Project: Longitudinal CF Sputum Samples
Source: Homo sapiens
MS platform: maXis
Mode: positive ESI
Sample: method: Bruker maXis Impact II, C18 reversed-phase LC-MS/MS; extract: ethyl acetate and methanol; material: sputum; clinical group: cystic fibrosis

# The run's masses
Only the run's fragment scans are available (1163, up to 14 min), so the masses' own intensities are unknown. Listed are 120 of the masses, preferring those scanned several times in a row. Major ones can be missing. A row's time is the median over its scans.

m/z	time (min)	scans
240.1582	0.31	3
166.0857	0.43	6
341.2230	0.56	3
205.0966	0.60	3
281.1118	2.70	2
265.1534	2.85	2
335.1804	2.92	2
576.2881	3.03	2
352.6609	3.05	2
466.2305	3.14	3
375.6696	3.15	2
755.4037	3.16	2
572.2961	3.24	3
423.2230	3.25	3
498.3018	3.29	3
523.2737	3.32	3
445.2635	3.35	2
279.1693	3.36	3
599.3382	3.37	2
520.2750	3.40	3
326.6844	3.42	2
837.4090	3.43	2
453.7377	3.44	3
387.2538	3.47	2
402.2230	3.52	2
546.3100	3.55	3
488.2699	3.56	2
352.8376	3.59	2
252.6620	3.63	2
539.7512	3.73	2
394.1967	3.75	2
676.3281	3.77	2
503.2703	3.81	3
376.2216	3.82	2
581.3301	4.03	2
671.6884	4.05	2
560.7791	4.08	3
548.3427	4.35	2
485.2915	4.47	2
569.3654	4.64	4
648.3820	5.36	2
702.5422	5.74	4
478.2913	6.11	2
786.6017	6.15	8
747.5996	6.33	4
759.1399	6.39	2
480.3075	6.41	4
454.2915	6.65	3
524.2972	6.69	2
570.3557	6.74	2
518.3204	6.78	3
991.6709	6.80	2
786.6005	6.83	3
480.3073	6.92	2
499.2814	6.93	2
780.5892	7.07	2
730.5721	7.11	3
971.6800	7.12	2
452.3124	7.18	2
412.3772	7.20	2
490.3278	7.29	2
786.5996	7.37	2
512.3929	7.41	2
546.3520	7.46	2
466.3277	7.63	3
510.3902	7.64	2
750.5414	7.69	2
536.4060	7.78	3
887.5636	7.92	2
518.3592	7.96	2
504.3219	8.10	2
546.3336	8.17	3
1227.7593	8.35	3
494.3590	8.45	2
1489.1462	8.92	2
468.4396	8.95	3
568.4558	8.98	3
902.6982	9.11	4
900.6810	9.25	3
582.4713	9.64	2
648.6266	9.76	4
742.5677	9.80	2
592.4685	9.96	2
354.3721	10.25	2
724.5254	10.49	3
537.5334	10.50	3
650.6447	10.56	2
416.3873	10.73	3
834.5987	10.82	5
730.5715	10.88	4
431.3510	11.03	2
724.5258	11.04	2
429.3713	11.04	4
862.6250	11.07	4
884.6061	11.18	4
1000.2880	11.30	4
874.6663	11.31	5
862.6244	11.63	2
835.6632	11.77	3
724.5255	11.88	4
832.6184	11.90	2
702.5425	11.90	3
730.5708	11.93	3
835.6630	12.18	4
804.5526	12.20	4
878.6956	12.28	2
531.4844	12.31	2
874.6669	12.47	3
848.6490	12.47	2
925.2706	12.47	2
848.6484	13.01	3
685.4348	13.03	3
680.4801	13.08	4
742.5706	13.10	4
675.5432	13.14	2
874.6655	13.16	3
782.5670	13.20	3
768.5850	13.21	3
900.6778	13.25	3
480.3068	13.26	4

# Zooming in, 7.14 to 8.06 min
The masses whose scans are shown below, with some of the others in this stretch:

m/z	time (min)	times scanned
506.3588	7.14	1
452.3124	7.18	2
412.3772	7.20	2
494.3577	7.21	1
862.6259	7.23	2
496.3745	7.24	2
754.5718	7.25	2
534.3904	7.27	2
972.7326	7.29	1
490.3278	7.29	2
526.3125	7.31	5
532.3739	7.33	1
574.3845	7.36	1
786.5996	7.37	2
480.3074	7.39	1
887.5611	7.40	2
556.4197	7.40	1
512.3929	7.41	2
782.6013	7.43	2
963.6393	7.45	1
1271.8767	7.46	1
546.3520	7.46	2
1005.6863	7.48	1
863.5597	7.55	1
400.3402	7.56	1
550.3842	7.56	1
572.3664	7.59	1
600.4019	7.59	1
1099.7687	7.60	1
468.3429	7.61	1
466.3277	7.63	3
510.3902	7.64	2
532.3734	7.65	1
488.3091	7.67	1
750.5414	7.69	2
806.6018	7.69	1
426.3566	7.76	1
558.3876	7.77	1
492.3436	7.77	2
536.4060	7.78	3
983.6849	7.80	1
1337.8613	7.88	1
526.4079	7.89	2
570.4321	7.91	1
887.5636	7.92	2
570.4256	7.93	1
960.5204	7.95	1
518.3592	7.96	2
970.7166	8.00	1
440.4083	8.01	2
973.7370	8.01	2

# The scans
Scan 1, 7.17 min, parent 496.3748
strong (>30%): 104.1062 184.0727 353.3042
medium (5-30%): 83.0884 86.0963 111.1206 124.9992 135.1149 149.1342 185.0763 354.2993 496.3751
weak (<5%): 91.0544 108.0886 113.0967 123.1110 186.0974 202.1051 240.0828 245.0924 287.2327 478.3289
Tentatively the lipid LPC O-17:0 (C25H54NO6P, [M+H]+). Confidence 0.63.
Annotated peaks:
496.3751 C25H55NO6P+ (precursor)
353.3042 C22H41O3+
245.0924 C11H18O4P+
124.9992 C2H6O4P+
104.1062 C5H14NO+
91.0544 C7H7+
86.0963 C5H12N+

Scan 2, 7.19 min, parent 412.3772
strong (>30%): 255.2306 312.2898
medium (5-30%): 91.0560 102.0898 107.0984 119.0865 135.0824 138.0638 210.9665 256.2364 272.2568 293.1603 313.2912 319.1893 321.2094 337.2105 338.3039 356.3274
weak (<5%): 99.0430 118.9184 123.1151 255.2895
Ion formula probably C25H50NO3+. This scan alone may not settle the call.

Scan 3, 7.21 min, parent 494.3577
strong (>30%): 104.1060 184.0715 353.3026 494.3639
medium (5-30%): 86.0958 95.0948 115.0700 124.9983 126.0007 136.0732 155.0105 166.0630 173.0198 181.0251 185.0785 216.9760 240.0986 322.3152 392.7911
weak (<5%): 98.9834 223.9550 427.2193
Ion formula probably C25H53NO6P+. Confidence 0.74.
Annotated peaks:
494.3639 C25H53NO6P+ (precursor)
353.3026 C22H41O3+
240.0986 C8H19NO5P+
181.0251 C5H10O5P+
173.0198 C3H10O6P+
166.0630 C5H13NO3P+
155.0105 C3H8O5P+
104.1060 C5H14NO+
98.9834 H4O4P+
86.0958 C5H12N+

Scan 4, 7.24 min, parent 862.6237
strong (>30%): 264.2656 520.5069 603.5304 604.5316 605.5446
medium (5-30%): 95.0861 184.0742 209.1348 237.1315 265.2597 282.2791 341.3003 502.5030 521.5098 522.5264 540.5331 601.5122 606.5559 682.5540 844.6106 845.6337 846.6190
Likely the lipid Hex2Cer 34:1;O2 (C46H87NO13, [M+H]+).

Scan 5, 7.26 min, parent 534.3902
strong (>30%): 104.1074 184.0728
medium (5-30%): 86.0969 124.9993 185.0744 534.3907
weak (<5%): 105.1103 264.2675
Ion C28H57NO6P+, likely [M+H]+ of C28H56NO6P; structure open. Confidence 0.95. Class: Glycerophospholipids.
Annotated peaks:
534.3907 C28H57NO6P+ (precursor)
124.9993 C2H6O4P+
104.1074 C5H14NO+
86.0969 C5H12N+

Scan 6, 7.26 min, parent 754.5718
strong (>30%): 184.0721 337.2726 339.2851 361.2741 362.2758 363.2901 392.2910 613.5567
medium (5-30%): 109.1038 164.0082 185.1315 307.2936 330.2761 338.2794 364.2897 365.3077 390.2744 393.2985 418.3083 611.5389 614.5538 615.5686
Ion formula probably C43H81NO7P+. Confidence 0.72. Class: Glycerophospholipids.
Annotated peaks:
615.5686 C41H75O3+
611.5389 C41H71O3+
393.2985 C24H41O4+
392.2910 C20H43NO4P+
390.2744 C20H41NO4P+
363.2901 C26H37N+•
361.2741 C26H35N+•
338.2794 C17H41NO3P+
337.2726 C21H37O3+
185.1315 C14H17+

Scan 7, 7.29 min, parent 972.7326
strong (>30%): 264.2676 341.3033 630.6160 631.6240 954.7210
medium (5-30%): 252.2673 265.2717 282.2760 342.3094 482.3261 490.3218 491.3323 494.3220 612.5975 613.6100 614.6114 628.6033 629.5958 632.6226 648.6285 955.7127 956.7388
Tentatively the lipid Hex2Cer 42:2;O2 (C54H101NO13, [M+H]+). Confidence 0.52.
Annotated peaks:
954.7210 C54H100NO12+
648.6285 C42H82NO3+
630.6160 C42H80NO2+
613.6100 C39H81O4+
490.3218 C36H42O+•
482.3261 C30H44NO4+
341.3033 C21H41O3+
264.2676 C18H34N+
252.2673 C17H34N+

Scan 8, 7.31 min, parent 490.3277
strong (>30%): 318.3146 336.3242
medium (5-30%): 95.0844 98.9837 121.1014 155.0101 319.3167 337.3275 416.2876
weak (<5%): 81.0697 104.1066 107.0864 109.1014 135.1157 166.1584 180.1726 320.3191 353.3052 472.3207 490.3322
Ion C25H49NO6P+, likely [M+H]+ of C25H48NO6P; structure open. Confidence 0.84. Class: Glycerophospholipids.
Chance of each structure for C25H48NO6P [M+H]+:
CCC=CCC=CCC=CCCCCCCCCCCNCCOP(=O)(O)OCC(O)CO (in silico), p=0.06
CCCCCCCCC=CCCCCCCCCC#COCC(O)COP(=O)(O)OCCN, p=0.04
something else, p=0.90
Annotated peaks:
490.3322 C25H49NO6P+ (precursor)
336.3242 C22H42NO+
318.3146 C22H40N+
166.1584 C11H20N+
155.0101 C3H8O5P+
121.1014 C9H13+
98.9837 H4O4P+
95.0844 C7H11+
81.0697 C6H9+

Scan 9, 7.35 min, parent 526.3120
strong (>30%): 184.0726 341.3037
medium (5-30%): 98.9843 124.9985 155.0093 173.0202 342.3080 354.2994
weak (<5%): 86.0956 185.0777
Tentatively the lipid LPS 18:0 (C24H48NO9P, [M+H]+). Confidence 0.57.
Annotated peaks:
354.2994 C21H40NO3+
341.3037 C21H41O3+
173.0202 C3H10O6P+
155.0093 C3H8O5P+
124.9985 C2H6O4P+
98.9843 H4O4P+

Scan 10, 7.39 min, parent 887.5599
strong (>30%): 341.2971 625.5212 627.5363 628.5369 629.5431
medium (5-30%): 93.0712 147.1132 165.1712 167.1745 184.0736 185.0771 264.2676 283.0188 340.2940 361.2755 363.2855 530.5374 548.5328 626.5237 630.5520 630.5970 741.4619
Ion formula probably C47H84O13P+. This scan alone may not settle the call.

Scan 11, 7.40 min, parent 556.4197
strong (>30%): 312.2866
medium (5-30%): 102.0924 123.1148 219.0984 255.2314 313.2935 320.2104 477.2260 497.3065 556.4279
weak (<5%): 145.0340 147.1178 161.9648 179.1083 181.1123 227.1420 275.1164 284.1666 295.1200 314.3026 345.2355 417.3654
Ion formula probably C31H58NO7+. This scan alone may not settle the call.

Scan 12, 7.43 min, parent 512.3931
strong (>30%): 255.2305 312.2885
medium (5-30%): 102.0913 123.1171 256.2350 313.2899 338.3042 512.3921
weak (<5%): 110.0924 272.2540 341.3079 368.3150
Ion formula probably C29H54NO6+. This scan alone may not settle the call. Confidence 0.79.
Annotated peaks:
512.3921 C29H54NO6+ (precursor)
338.3042 C21H40NO2+
312.2885 C19H38NO2+
255.2305 C16H31O2+
123.1171 C9H15+
102.0913 C5H12NO+

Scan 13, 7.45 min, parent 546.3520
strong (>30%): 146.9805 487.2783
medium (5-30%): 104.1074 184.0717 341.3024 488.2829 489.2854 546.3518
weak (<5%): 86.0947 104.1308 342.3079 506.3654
Tentatively the lipid LPC 18:0 (C26H54NO7P, [M+Na]+). Confidence 0.53.
Annotated peaks:
546.3518 C26H54NNaO7P+ (precursor)
487.2783 C23H45NaO7P+
146.9805 C2H5NaO4P+
104.1074 C5H14NO+

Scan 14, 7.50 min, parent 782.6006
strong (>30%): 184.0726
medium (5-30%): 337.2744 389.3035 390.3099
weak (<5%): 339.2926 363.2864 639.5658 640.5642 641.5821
Ion formula probably C45H85NO7P+. Confidence 0.70.
Annotated peaks:
641.5821 C43H77O3+
389.3035 C25H41O3+

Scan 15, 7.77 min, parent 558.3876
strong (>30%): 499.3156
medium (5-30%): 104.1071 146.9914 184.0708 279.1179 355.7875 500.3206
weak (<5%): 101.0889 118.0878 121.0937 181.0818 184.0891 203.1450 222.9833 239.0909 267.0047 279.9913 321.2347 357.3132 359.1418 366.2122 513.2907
Ion C28H58NNaO6P+, likely [M+Na]+ of C28H58NO6P; structure open. Confidence 0.86.
Annotated peaks:
499.3156 C25H49NaO6P+
357.3132 C25H41O+
104.1071 C5H14NO+

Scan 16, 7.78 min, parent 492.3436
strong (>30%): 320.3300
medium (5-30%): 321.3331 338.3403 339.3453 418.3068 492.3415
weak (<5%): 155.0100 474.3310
Ion formula C25H51NO6P+; adduct and structure open. Confidence 1.00.
Annotated peaks:
492.3415 C25H51NO6P+ (precursor)
418.3068 C22H45NO4P+
338.3403 C22H44NO+
320.3300 C22H42N+

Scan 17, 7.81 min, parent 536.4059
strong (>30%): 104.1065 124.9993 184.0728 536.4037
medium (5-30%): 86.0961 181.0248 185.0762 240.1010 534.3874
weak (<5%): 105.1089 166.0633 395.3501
Comes out with scan 15, and together they fit one molecule, C28H58NO6P, as [M+Na]+ there and [M+H]+ here. Tentatively the lipid LPC O-20:1 (C28H58NO6P, [M+H]+). Confidence 0.54.
Annotated peaks:
536.4037 C28H59NO6P+ (precursor)
181.0248 C5H10O5P+
124.9993 C2H6O4P+
104.1065 C5H14NO+
86.0961 C5H12N+

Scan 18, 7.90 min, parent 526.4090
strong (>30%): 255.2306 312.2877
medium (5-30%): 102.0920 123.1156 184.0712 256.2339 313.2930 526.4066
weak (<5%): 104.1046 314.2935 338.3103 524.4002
Formula candidates: C30H56NO6+ 0.28. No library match.

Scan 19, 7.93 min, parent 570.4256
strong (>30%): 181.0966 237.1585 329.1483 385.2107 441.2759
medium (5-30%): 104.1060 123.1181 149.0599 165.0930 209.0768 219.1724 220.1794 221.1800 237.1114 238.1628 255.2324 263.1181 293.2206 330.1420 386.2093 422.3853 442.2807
Ion formula probably C34H56N3O4+. Another ion of the same compound would help confirm this. Confidence 0.75.
Annotated peaks:
385.2107 C22H29N2O4+
329.1483 C18H21N2O4+
293.2206 C17H29N2O2+
237.1585 C13H21N2O2+
237.1114 C13H17O4+
220.1794 C13H22N3+
219.1724 C13H21N3+•
181.0966 C9H13N2O2+
149.0599 C9H9O2+
104.1060 C5H14NO+

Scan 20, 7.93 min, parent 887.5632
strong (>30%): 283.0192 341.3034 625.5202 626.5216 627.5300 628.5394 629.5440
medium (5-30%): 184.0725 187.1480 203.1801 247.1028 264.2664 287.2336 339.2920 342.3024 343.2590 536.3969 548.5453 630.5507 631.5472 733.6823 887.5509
Tentatively the lipid PI 38:4 (C47H83O13P, [M+H]+). Confidence 0.52.
Annotated peaks:
887.5509 C47H84O13P+ (precursor)
628.5394 C41H72O4+•
627.5300 C41H71O4+
341.3034 C21H41O3+
283.0192 C8H12O9P+
187.1480 C14H19+

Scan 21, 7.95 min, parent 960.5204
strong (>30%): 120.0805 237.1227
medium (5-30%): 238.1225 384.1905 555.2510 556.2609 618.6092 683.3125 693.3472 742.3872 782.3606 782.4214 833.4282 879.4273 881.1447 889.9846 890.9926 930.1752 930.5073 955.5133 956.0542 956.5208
Neutral losses: CH2O to 930.5073. Small ions: 120.0805 C8H10N+. No formula scored well. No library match.

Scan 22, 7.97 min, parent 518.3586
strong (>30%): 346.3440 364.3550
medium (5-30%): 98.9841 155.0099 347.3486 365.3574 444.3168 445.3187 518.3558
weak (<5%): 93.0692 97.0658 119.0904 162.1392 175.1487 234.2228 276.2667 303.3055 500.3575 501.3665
Ion formula C27H53NO6P+; adduct and structure open.

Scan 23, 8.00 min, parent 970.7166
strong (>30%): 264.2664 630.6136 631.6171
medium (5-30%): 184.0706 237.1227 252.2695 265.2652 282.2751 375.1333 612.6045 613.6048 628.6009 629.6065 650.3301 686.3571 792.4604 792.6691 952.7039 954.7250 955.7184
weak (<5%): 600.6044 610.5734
Ion formula C54H100NO13+; adduct and structure open. This scan alone may not settle the call.

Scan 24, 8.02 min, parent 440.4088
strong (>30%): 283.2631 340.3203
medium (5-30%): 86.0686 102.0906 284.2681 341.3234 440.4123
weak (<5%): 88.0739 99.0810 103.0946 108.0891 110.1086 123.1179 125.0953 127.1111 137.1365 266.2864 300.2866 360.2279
Ion formula probably C27H54NO3+. This scan alone may not settle the call.

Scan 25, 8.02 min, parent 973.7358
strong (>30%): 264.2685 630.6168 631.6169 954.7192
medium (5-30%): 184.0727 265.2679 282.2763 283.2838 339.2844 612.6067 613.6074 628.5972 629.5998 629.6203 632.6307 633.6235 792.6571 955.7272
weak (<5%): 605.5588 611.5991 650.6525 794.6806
Likely the lipid Hex2Cer 42:2;O2 (C54H101NO13, [M+H]+). What was isolated is the M+1 isotope of that ion. Confidence 0.78.

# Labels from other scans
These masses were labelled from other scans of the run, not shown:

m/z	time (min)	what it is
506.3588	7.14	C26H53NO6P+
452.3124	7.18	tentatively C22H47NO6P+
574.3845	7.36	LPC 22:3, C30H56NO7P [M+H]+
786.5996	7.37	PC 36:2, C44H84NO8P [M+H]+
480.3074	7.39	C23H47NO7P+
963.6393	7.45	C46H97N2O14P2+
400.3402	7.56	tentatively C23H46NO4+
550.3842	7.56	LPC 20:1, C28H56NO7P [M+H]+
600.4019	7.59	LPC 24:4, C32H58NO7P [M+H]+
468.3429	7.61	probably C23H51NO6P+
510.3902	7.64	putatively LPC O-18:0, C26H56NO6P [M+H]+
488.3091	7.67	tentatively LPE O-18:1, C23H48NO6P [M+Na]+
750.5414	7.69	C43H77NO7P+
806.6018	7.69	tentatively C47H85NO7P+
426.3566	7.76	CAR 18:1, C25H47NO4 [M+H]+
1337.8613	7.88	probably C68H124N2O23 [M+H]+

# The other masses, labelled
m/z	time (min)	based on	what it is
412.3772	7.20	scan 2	tentatively C25H50NO3+
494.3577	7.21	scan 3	tentatively C25H53NO6P+
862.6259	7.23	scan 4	likely Hex2Cer 34:1;O2, C46H87NO13 [M+H]+
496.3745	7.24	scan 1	tentatively LPC O-17:0, C25H54NO6P [M+H]+
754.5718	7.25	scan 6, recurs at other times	tentatively C43H81NO7P+ (perhaps background, or a peak's tail)
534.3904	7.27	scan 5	probably C28H56NO6P [M+H]+
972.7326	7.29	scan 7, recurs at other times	tentatively Hex2Cer 42:2;O2, C54H101NO13 [M+H]+ (perhaps background, or a peak's tail)
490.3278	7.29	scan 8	probably C25H48NO6P [M+H]+
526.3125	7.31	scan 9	tentatively LPS 18:0, C24H48NO9P [M+H]+
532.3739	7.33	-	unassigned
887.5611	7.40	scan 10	tentatively C47H84O13P+
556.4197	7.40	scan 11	tentatively C31H58NO7+
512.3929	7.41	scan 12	tentatively C29H54NO6+
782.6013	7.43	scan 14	tentatively C45H85NO7P+
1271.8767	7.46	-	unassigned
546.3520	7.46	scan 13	tentatively LPC 18:0, C26H54NO7P [M+Na]+
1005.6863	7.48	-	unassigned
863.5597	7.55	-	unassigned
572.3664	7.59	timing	probably [M+Na]+ of the molecule that gives 550.3842 (LPC 20:1)
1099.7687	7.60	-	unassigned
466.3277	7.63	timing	probably [M+H]+ of the molecule that gives 488.3091 (tentatively LPE O-18:1)
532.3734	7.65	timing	probably [M+Na]+ of the molecule that gives 510.3902 (putatively LPC O-18:0)
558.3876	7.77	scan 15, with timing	probably [M+Na]+ of the molecule that gives 536.4060 (tentatively LPC O-20:1)
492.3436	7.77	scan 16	C25H51NO6P+
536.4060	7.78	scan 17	tentatively LPC O-20:1, C28H58NO6P [M+H]+
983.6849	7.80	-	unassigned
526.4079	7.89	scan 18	unassigned
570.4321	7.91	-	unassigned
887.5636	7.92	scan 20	tentatively PI 38:4, C47H83O13P [M+H]+
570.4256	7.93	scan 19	tentatively C34H56N3O4+
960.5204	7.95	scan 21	unassigned
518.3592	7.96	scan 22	probably C27H53NO6P+
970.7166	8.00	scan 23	probably C54H100NO13+
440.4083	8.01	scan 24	tentatively C27H54NO3+
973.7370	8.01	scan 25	perhaps an isotope peak of C54H102NO13+

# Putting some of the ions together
- At 7.56 min, 2 masses probably come from one molecule, LPC 20:1 (C28H56NO7P): 550.3842 [M+H]+ and 572.3664 [M+Na]+.
- At 7.64 min, 2 masses probably come from one molecule, putatively LPC O-18:0 (C26H56NO6P): 510.3902 [M+H]+ and 532.3734 [M+Na]+.
- At 7.67 min, 2 masses probably come from one molecule, tentatively LPE O-18:1 (C23H48NO6P): 488.3091 [M+Na]+ and 466.3277 [M+H]+.
- At 7.78 min, 2 masses probably come from one molecule, tentatively LPC O-20:1 (C28H58NO6P): 536.4060 [M+H]+ and 558.3876 [M+Na]+.